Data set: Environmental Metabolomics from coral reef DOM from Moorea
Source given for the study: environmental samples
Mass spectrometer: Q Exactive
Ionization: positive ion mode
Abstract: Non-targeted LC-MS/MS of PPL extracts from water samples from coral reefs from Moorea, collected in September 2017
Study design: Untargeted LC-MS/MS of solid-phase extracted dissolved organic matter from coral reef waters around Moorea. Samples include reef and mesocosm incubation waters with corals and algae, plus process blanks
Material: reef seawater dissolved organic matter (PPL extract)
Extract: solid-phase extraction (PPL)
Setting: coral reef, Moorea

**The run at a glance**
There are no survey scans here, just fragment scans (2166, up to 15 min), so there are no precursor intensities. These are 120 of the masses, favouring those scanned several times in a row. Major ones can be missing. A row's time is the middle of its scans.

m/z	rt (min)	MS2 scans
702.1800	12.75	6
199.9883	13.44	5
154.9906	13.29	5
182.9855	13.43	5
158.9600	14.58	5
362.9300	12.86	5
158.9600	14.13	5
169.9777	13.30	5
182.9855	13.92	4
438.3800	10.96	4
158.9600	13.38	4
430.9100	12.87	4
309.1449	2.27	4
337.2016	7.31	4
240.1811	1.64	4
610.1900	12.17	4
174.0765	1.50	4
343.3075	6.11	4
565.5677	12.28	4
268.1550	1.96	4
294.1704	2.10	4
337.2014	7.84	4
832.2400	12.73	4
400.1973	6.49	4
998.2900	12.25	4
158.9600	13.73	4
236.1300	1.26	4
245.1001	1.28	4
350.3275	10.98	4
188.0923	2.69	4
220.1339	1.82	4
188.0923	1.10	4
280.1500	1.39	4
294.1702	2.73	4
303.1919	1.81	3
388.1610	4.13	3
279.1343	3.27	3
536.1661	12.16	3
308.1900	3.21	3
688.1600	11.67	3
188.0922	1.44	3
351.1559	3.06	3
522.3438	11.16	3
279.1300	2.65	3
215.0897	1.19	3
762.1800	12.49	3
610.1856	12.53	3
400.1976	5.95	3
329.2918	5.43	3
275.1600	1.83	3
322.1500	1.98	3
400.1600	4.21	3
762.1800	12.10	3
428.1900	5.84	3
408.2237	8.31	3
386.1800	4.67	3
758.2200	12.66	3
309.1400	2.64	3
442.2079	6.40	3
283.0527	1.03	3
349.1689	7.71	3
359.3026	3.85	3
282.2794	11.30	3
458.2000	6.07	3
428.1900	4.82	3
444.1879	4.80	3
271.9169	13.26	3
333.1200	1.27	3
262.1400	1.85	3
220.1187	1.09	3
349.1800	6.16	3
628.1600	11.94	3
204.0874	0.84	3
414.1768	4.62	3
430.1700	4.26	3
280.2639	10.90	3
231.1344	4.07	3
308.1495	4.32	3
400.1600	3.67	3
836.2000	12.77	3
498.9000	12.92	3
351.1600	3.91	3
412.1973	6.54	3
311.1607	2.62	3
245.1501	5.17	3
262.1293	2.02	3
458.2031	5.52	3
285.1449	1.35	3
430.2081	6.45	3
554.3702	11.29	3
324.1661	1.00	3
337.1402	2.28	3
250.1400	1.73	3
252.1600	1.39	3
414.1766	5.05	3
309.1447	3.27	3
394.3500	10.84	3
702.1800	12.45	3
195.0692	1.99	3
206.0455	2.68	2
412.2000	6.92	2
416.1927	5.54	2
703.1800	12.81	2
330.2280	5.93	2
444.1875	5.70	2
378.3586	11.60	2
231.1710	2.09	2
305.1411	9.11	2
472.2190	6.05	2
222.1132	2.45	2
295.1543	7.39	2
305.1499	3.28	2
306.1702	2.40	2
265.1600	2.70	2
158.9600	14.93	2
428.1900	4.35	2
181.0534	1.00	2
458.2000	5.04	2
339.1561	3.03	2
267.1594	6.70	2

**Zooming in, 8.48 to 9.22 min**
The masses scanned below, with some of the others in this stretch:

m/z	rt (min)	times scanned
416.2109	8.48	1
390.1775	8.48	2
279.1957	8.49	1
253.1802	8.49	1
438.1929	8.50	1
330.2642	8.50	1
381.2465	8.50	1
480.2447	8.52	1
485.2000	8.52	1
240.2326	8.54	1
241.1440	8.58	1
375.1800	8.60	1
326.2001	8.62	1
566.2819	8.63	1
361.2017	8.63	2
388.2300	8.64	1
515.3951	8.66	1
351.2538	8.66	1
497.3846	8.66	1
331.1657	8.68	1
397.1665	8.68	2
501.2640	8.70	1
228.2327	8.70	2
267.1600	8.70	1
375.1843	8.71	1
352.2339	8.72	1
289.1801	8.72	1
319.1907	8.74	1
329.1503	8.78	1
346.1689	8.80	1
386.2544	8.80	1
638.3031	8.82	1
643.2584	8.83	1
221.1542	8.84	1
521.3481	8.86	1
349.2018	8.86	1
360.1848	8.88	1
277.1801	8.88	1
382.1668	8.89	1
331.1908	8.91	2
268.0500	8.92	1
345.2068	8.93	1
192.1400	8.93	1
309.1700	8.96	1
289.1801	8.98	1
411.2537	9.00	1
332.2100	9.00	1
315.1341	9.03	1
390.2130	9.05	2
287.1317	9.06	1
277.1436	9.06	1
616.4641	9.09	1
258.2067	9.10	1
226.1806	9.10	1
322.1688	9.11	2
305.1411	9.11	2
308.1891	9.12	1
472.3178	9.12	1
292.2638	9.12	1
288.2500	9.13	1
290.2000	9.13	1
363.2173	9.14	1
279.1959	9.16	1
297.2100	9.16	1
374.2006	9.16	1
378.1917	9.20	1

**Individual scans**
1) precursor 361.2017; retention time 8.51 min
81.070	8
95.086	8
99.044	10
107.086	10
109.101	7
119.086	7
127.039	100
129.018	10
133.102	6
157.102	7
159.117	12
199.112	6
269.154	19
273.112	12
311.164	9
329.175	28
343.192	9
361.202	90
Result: Ion formula C21H29O5+; adduct and structure open.
Fragment ions: 361.202: precursor; 343.192: C21H27O4+ loss of H2O; 329.175: C20H25O4+ loss of CH4O; 311.164: C20H23O3+; 273.112: C16H17O4+ loss of C5H12O; 269.154: C18H21O2+ loss of C3H8O3; 199.112: C14H15O+; 159.117: C12H15+; 157.102: C12H13+; 133.102: C10H13+; 129.018: C5H5O4+; 127.039: C6H7O3+; 119.086: C9H11+; 109.101: C8H13+; 107.086: C8H11+; 99.044: C5H7O2+; 95.086: C7H11+; 81.070: C6H9+

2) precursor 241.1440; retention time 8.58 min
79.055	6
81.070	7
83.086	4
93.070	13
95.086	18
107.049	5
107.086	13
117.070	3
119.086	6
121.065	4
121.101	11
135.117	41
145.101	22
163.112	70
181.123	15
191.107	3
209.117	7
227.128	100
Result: C13H21O4+; most likely C13H20O4 as [M+H]+. No structure assigned.
Fragment ions: 227.128: C12H19O4+ loss of CH2; 209.117: C12H17O3+ loss of CH4O; 181.123: C11H17O2+ loss of C2H4O2; 163.112: C11H15O+ loss of C2H6O3; 145.101: C11H13+; 135.117: C10H15+; 121.101: C9H13+; 119.086: C9H11+; 107.086: C8H11+; 107.049: C7H7O+; 95.086: C7H11+; 93.070: C7H9+; 81.070: C6H9+; 79.055: C6H7+

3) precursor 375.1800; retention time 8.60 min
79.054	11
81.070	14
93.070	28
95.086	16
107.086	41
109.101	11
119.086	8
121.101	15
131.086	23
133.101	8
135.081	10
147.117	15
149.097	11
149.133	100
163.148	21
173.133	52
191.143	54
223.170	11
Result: Ion formula probably C19H28NaO6+. Another ion of the same compound would help confirm this.
Fragment ions: 223.170: C14H23O2+; 191.143: C13H19O+; 173.133: C13H17+; 163.148: C12H19+; 149.133: C11H17+; 149.097: C10H13O+; 147.117: C11H15+; 135.081: C9H11O+; 133.101: C10H13+; 131.086: C10H11+; 121.101: C9H13+; 119.086: C9H11+; 109.101: C8H13+; 107.086: C8H11+; 95.086: C7H11+; 93.070: C7H9+; 81.070: C6H9+; 79.054: C6H7+

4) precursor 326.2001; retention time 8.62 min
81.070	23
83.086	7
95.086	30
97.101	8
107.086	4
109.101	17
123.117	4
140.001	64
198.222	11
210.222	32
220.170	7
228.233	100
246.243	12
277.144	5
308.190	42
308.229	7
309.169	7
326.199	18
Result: C14H32NO5S+; most likely C14H31NO5S as [M+H]+. No structure assigned.
Fragment ions: 326.199: precursor; 308.190: C14H30NO4S+ loss of H2O; 246.243: C14H32NO2+ loss of SO3; 228.233: C14H30NO+ loss of H2O4S; 220.170: C14H22NO+; 198.222: C13H28N+; 140.001: C2H6NO4S+; 123.117: C9H15+; 109.101: C8H13+; 97.101: C7H13+; 95.086: C7H11+; 83.086: C6H11+; 81.070: C6H9+
Structure candidates for C14H31NO5S [M+H]+, most likely first: 14% CCCCCCCCCCCC(O)C(N)COS(=O)(=O)O (in silico); 86% none of these

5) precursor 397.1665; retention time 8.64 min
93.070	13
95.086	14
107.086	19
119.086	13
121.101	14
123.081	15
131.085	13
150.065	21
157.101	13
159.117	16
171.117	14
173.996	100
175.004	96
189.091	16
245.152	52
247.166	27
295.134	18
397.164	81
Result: Low-mass fragments fit 171.117 C13H15+, 159.117 C12H15+, 157.101 C12H13+, 131.085 C10H11+, 123.081 C8H11O+, 121.101 C9H13+, 119.086 C9H11+, 107.086 C8H11+, 95.086 C7H11+, 93.070 C7H9+.

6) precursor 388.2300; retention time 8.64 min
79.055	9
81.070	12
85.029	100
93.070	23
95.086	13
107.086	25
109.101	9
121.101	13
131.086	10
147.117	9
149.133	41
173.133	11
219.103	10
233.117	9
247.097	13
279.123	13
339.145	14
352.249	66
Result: Low-mass fragments fit 173.133 C13H17+, 149.133 C11H17+, 147.117 C11H15+, 131.086 C10H11+, 121.101 C9H13+, 109.101 C8H13+, 107.086 C8H11+, 95.086 C7H11+, 93.070 C7H9+, 85.029 C4H5O2+, 81.070 C6H9+, 79.055 C6H7+.

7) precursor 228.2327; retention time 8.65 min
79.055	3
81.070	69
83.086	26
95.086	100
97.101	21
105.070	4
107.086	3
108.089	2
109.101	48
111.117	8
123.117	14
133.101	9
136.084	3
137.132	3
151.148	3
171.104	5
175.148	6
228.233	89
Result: Ion formula C14H30NO+; adduct and structure open.
Fragment ions: 228.233: precursor; 123.117: C9H15+; 111.117: C8H15+; 109.101: C8H13+; 97.101: C7H13+; 95.086: C7H11+; 83.086: C6H11+; 81.070: C6H9+

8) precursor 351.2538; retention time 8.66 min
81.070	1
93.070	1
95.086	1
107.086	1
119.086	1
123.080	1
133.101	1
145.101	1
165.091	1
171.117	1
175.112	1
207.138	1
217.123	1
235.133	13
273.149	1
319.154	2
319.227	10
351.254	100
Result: Ion formula probably C21H35O4+. A better scan would help confirm this.
Fragment ions: 351.254: precursor; 319.227: C20H31O3+ loss of CH4O; 235.133: C14H19O3+; 207.138: C13H19O2+; 175.112: C12H15O+; 171.117: C13H15+; 165.091: C10H13O2+; 145.101: C11H13+; 133.101: C10H13+; 123.080: C8H11O+; 119.086: C9H11+; 107.086: C8H11+; 95.086: C7H11+; 93.070: C7H9+; 81.070: C6H9+

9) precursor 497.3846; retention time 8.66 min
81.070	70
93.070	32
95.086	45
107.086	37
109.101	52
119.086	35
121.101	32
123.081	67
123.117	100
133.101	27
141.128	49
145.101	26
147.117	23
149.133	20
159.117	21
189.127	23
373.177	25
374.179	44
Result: Ion formula probably C29H53O6+.
Fragment ions: 189.127: C13H17O+; 159.117: C12H15+; 149.133: C11H17+; 147.117: C11H15+; 145.101: C11H13+; 141.128: C9H17O+; 133.101: C10H13+; 123.117: C9H15+; 123.081: C8H11O+; 121.101: C9H13+; 119.086: C9H11+; 109.101: C8H13+; 107.086: C8H11+; 95.086: C7H11+; 93.070: C7H9+; 81.070: C6H9+

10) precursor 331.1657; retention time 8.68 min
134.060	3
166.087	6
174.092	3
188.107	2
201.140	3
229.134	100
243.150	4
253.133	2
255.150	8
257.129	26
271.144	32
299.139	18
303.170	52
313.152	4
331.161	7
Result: C18H23N2O4+; most likely C18H22N2O4 as [M+H]+. No structure assigned.
Fragment ions: 303.170: C17H23N2O3+ loss of CO; 299.139: C17H19N2O3+ loss of CH4O; 271.144: C16H19N2O2+ loss of C2H4O2; 257.129: C15H17N2O2+ loss of C3H6O2; 255.150: C16H19N2O+ loss of C2H4O3; 243.150: C15H19N2O+ loss of C3H4O3; 229.134: C14H17N2O+; 166.087: C9H12NO2+

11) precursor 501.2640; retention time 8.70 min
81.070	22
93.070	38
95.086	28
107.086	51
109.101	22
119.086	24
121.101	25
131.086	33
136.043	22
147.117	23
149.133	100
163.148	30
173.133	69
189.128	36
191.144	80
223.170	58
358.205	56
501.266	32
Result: Tentative formulas, best first: C24H41N2O7S+ 0.67. Under C24H41N2O7S+: assigned product ions: 358.205 C18H32NO4S+, 223.170 C14H23O2+, 191.144 C13H19O+, 189.128 C13H17O+, 173.133 C13H17+, 163.148 C12H19+, 149.133 C11H17+, 147.117 C11H15+, 136.043 C4H10NO2S+, 131.086 C10H11+, 121.101 C9H13+, 119.086 C9H11+, 109.101 C8H13+, 107.086 C8H11+, 95.086 C7H11+, 93.070 C7H9+, 81.070 C6H9+.

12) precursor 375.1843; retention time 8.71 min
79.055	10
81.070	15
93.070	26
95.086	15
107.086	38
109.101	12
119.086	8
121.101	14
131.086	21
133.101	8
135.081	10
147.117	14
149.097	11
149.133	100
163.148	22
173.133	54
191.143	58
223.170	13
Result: Low-mass fragments fit 173.133 C13H17+, 163.148 C12H19+, 149.133 C11H17+, 149.097 C10H13O+, 147.117 C11H15+, 135.081 C9H11O+, 133.101 C10H13+, 131.086 C10H11+, 121.101 C9H13+, 119.086 C9H11+, 109.101 C8H13+, 107.086 C8H11+, 95.086 C7H11+, 93.070 C7H9+, 81.070 C6H9+, 79.055 C6H7+. Tentative formulas, best first: C20H28N2O3P+ 0.30.

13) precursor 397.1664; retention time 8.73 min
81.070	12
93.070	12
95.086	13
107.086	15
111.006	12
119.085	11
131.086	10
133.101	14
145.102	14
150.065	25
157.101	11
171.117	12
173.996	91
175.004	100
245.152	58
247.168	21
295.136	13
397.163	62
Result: Low-mass fragments fit 171.117 C13H15+, 157.101 C12H13+, 145.102 C11H13+, 133.101 C10H13+, 131.086 C10H11+, 119.085 C9H11+, 107.086 C8H11+, 95.086 C7H11+, 93.070 C7H9+, 81.070 C6H9+.

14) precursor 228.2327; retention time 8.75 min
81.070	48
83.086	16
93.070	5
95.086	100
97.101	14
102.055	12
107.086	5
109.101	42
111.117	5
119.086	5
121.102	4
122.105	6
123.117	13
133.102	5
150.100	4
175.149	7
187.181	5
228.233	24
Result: Ion formula C14H30NO+; adduct and structure open.
Fragment ions: 228.233: precursor; 123.117: C9H15+; 111.117: C8H15+; 109.101: C8H13+; 107.086: C8H11+; 97.101: C7H13+; 95.086: C7H11+; 93.070: C7H9+; 83.086: C6H11+; 81.070: C6H9+

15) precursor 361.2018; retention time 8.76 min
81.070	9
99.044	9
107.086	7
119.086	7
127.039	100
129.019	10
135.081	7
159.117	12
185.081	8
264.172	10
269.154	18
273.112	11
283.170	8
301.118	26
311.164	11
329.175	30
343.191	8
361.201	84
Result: Ion formula C21H29O5+; adduct and structure open.
Fragment ions: 361.201: precursor; 343.191: C21H27O4+ loss of H2O; 329.175: C20H25O4+ loss of CH4O; 311.164: C20H23O3+; 283.170: C19H23O2+ loss of C2H6O3; 273.112: C16H17O4+ loss of C5H12O; 269.154: C18H21O2+ loss of C3H8O3; 185.081: C9H13O4+; 159.117: C12H15+; 135.081: C9H11O+; 129.019: C5H5O4+; 127.039: C6H7O3+; 119.086: C9H11+; 107.086: C8H11+; 99.044: C5H7O2+; 81.070: C6H9+

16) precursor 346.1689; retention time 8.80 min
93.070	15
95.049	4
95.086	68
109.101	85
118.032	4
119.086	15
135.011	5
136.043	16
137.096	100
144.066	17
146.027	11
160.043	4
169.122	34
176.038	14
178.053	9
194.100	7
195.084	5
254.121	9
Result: C16H28NO5S+; most likely C16H27NO5S as [M+H]+. No structure assigned. Likely class: Carboxylic acids and derivatives.
Fragment ions: 254.121: C13H20NO2S+ loss of C3H8O3; 195.084: C11H15OS+; 194.100: C11H16NS+; 178.053: C6H12NO3S+; 176.038: C6H10NO3S+; 169.122: C10H17O2+; 146.027: C5H8NO2S+; 144.066: C6H10NO3+; 137.096: C9H13O+; 136.043: C4H10NO2S+; 135.011: C4H7O3S+; 119.086: C9H11+; 109.101: C8H13+; 95.086: C7H11+; 95.049: C6H7O+; 93.070: C7H9+

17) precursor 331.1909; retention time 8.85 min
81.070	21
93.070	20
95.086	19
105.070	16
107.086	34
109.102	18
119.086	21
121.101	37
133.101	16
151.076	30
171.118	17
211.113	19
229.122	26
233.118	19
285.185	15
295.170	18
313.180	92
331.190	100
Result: Ion formula C20H27O4+; adduct and structure open.
Fragment ions: 331.190: precursor; 313.180: C20H25O3+ loss of H2O; 295.170: C20H23O2+ loss of 2 H2O; 285.185: C19H25O2+ loss of CH2O2; 233.118: C14H17O3+ loss of C6H10O; 229.122: C15H17O2+; 211.113: C15H15O+; 171.118: C13H15+; 151.076: C9H11O2+; 133.101: C10H13+; 121.101: C9H13+; 119.086: C9H11+; 109.102: C8H13+; 107.086: C8H11+; 105.070: C8H9+; 95.086: C7H11+; 93.070: C7H9+; 81.070: C6H9+

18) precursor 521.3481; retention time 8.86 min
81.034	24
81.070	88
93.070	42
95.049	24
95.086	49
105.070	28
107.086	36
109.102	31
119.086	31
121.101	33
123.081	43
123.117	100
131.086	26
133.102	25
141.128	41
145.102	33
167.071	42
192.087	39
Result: Ion formula C30H49O7+; adduct and structure open.
Fragment ions: 167.071: C9H11O3+; 145.102: C11H13+; 141.128: C9H17O+; 133.102: C10H13+; 131.086: C10H11+; 123.117: C9H15+; 123.081: C8H11O+; 121.101: C9H13+; 119.086: C9H11+; 109.102: C8H13+; 107.086: C8H11+; 105.070: C8H9+; 95.086: C7H11+; 95.049: C6H7O+; 93.070: C7H9+; 81.070: C6H9+; 81.034: C5H5O+

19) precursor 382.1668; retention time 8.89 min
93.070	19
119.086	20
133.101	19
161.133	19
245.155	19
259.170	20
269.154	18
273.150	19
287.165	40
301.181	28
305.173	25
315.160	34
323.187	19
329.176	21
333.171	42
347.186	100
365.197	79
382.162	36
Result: Ion formula probably C17H29NNaO5S+. Another ion of the same compound would help confirm this.
Fragment ions: 315.160: C14H28NaO4S+ loss of C3HNO; 305.173: C16H26NaO4+ loss of CH3NOS; 161.133: C12H17+; 133.101: C10H13+; 119.086: C9H11+; 93.070: C7H9+

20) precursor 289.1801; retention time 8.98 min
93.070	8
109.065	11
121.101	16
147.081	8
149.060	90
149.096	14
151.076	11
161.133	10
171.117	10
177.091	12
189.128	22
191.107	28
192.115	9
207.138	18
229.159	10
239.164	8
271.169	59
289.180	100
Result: Ion formula C18H25O3+; adduct and structure open.
Fragment ions: 289.180: precursor; 271.169: C18H23O2+ loss of H2O; 239.164: C14H23O3+ loss of C4H2; 229.159: C16H21O+ loss of C2H4O2; 207.138: C13H19O2+ loss of C5H6O; 191.107: C12H15O2+ loss of C6H10O; 189.128: C13H17O+; 177.091: C11H13O2+; 171.117: C13H15+; 161.133: C12H17+; 151.076: C9H11O2+; 149.096: C10H13O+; 149.060: C9H9O2+; 147.081: C10H11O+; 121.101: C9H13+; 109.065: C7H9O+; 93.070: C7H9+

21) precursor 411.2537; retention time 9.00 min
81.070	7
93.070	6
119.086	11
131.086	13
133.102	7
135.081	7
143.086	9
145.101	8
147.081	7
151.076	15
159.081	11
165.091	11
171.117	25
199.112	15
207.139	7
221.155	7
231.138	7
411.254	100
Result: Ion formula C26H35O4+; adduct and structure open.
Fragment ions: 411.254: precursor; 231.138: C15H19O2+; 221.155: C14H21O2+; 207.139: C13H19O2+; 199.112: C14H15O+; 171.117: C13H15+; 165.091: C10H13O2+; 159.081: C11H11O+; 151.076: C9H11O2+; 147.081: C10H11O+; 145.101: C11H13+; 143.086: C11H11+; 135.081: C9H11O+; 133.102: C10H13+; 131.086: C10H11+; 119.086: C9H11+; 93.070: C7H9+; 81.070: C6H9+

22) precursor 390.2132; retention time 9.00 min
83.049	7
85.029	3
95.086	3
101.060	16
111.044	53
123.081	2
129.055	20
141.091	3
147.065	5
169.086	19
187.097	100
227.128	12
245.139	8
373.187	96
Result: Ion formula C18H32NO8+; adduct and structure open. Likely class: Carboxylic acids and derivatives.
Fragment ions: 373.187: C18H29O8+ loss of NH3; 245.139: C12H21O5+; 227.128: C12H19O4+; 187.097: C9H15O4+; 169.086: C9H13O3+; 147.065: C6H11O4+; 129.055: C6H9O3+; 111.044: C6H7O2+; 101.060: C5H9O2+; 83.049: C5H7O+

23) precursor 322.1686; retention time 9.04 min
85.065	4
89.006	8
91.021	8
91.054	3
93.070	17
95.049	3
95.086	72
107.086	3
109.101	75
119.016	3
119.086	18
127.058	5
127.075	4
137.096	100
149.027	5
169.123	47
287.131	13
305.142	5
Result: Ion formula C14H28NO5S+; adduct and structure open.
Fragment ions: 305.142: C14H25O5S+ loss of NH3; 287.131: C14H23O4S+ loss of H2O + NH3; 169.123: C10H17O2+; 149.027: C5H9O3S+; 137.096: C9H13O+; 127.075: C7H11O2+; 127.058: C7H11S+; 119.086: C9H11+; 109.101: C8H13+; 95.086: C7H11+; 93.070: C7H9+; 91.021: C3H7OS+; 89.006: C3H5OS+

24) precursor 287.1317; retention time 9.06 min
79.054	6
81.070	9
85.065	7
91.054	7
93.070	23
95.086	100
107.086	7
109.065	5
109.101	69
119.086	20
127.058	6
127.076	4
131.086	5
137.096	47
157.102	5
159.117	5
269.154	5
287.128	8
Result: Ion formula probably C14H23O4S+.
Fragment ions: 159.117: C12H15+; 157.102: C12H13+; 137.096: C9H13O+; 131.086: C10H11+; 127.076: C7H11O2+; 127.058: C7H11S+; 119.086: C9H11+; 109.101: C8H13+; 109.065: C7H9O+; 107.086: C8H11+; 95.086: C7H11+; 93.070: C7H9+; 91.054: C7H7+; 85.065: C5H9O+; 81.070: C6H9+; 79.054: C6H7+

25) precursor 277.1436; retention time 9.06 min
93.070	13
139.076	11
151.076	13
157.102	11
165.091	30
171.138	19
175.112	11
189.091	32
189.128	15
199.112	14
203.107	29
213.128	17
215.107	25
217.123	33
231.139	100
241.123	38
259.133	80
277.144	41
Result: Level 3: related to the [M+H]+ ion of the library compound, CC(C(=O)O)=C1CCC2(C)CCC(=O)C(C)C2C1=O, with +C (+12.0000 Da). Formula C16H20O4, [M+H]+. The scaffold is a hypothesis.
Fragment ions: 277.144: precursor; 259.133: C16H19O3+ loss of H2O; 241.123: C16H17O2+ loss of 2 H2O; 231.139: C15H19O2+ loss of CH2O2; 217.123: C14H17O2+ loss of C2H4O2; 213.128: C15H17O+ loss of CH2O2 + H2O; 203.107: C13H15O2+ loss of C3H6O2; 189.128: C13H17O+ loss of C3H4O3; 189.091: C12H13O2+ loss of C4H8O2; 175.112: C12H15O+; 157.102: C12H13+; 151.076: C9H11O2+; 93.070: C7H9+

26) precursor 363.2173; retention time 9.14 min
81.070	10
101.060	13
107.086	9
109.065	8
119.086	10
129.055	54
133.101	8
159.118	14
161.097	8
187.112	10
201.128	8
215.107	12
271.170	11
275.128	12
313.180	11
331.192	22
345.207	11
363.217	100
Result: C21H31O5+; most likely C21H30O5 as [M+H]+. No structure assigned.
Fragment ions: 363.217: precursor; 345.207: C21H29O4+ loss of H2O; 331.192: C20H27O4+ loss of CH4O; 313.180: C20H25O3+; 275.128: C16H19O4+ loss of C5H12O; 271.170: C18H23O2+ loss of C3H8O3; 215.107: C14H15O2+; 201.128: C14H17O+; 187.112: C13H15O+; 161.097: C11H13O+; 159.118: C12H15+; 133.101: C10H13+; 129.055: C6H9O3+; 119.086: C9H11+; 109.065: C7H9O+; 107.086: C8H11+; 101.060: C5H9O2+; 81.070: C6H9+

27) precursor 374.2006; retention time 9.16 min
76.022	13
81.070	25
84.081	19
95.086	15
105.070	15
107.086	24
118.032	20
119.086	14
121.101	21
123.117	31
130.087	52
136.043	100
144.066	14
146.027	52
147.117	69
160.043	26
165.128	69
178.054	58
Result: C18H32NO5S+; most likely C18H31NO5S as [M+H]+. No structure assigned. Likely class: Carboxylic acids and derivatives.
Fragment ions: 178.054: C6H12NO3S+; 165.128: C11H17O+; 160.043: C6H10NO2S+; 147.117: C11H15+; 146.027: C5H8NO2S+; 144.066: C6H10NO3+; 136.043: C4H10NO2S+; 130.087: C6H12NO2+; 123.117: C9H15+; 121.101: C9H13+; 119.086: C9H11+; 118.032: C4H8NOS+; 107.086: C8H11+; 105.070: C8H9+; 95.086: C7H11+; 84.081: C5H10N+; 81.070: C6H9+; 76.022: C2H6NS+

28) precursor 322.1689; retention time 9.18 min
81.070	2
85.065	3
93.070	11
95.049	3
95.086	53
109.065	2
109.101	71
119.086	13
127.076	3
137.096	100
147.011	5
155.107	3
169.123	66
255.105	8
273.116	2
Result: Ion formula C14H28NO5S+; adduct and structure open.
Fragment ions: 255.105: C13H19O3S+; 169.123: C10H17O2+; 147.011: C5H7O3S+; 137.096: C9H13O+; 119.086: C9H11+; 109.101: C8H13+; 95.086: C7H11+; 93.070: C7H9+

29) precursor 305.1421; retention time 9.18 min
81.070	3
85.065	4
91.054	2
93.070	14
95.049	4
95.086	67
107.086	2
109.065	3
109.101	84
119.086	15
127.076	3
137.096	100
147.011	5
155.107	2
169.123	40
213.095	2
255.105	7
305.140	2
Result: Ion formula C14H25O5S+; adduct and structure open. Another ion of the same compound would help confirm this.
Fragment ions: 305.140: precursor; 255.105: C13H19O3S+; 169.123: C10H17O2+; 147.011: C5H7O3S+; 137.096: C9H13O+; 119.086: C9H11+; 109.101: C8H13+; 95.086: C7H11+; 93.070: C7H9+; 85.065: C5H9O+

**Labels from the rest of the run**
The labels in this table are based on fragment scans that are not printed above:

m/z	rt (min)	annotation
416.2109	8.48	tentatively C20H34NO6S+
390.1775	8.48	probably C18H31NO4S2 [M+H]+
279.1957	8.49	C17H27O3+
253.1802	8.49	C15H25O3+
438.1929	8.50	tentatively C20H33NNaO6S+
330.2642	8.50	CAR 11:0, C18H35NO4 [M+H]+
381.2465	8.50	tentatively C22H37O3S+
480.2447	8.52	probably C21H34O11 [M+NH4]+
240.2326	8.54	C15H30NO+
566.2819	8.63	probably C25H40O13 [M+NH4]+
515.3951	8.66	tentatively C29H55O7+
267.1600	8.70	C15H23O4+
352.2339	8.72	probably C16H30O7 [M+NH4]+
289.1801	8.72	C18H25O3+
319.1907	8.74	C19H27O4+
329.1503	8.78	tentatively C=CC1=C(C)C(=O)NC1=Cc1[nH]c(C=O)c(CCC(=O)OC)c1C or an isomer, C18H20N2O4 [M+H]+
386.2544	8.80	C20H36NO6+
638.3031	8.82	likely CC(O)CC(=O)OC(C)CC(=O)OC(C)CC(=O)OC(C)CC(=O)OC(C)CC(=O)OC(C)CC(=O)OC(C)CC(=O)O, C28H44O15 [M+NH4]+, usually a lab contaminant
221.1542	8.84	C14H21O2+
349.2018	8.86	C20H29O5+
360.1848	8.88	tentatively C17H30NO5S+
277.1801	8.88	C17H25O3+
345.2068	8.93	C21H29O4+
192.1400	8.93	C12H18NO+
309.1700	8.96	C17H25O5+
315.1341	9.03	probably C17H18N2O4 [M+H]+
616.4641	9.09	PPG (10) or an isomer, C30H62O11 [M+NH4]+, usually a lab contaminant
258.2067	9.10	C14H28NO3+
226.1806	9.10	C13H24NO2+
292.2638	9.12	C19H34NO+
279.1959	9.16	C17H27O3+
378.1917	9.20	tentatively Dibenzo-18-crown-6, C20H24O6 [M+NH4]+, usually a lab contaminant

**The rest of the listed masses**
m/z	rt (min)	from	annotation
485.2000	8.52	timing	probably [M+Na]+ of the molecule that gives 480.2447 (C21H34O11)
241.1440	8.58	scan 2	probably C13H20O4 [M+H]+
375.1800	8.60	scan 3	tentatively C19H28NaO6+
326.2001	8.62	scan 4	probably C14H31NO5S [M+H]+
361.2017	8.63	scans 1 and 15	C21H29O5+
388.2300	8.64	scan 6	unknown
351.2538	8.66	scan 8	tentatively C21H35O4+
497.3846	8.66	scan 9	tentatively C29H53O6+
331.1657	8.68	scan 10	probably C18H22N2O4 [M+H]+
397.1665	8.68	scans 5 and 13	unknown
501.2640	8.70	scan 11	unknown
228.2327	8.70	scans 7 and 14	C14H30NO+
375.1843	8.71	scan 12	unknown
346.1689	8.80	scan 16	probably C16H27NO5S [M+H]+
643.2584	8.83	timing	probably [M+Na]+ of the molecule that gives 638.3031 (C28H44O15), usually a lab contaminant
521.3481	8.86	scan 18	C30H49O7+
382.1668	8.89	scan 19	tentatively C17H29NNaO5S+
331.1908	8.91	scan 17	C20H27O4+
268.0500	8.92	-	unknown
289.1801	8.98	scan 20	C18H25O3+
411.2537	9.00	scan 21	C26H35O4+
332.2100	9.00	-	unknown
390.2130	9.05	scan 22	C18H32NO8+
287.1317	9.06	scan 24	tentatively C14H23O4S+
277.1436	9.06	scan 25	probably C16H20O4 [M+H]+
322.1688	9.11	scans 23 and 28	C14H28NO5S+
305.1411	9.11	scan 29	probably C14H25O5S+
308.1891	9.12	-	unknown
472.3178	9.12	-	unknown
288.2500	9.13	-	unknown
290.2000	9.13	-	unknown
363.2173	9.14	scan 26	probably C21H30O5 [M+H]+
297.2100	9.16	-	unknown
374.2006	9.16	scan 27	probably C18H31NO5S [M+H]+

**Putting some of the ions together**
- At 8.52 min, 2 masses probably come from one molecule, C21H34O11: 480.2447 [M+NH4]+ and 485.2000 [M+Na]+.
- At 8.82 min, 2 masses probably come from one molecule, likely CC(O)CC(=O)OC(C)CC(=O)OC(C)CC(=O)OC(C)CC(=O)OC(C)CC(=O)OC(C)CC(=O)OC(C)CC(=O)O (C28H44O15), usually a lab contaminant: 638.3031 [M+NH4]+ and 643.2584 [M+Na]+.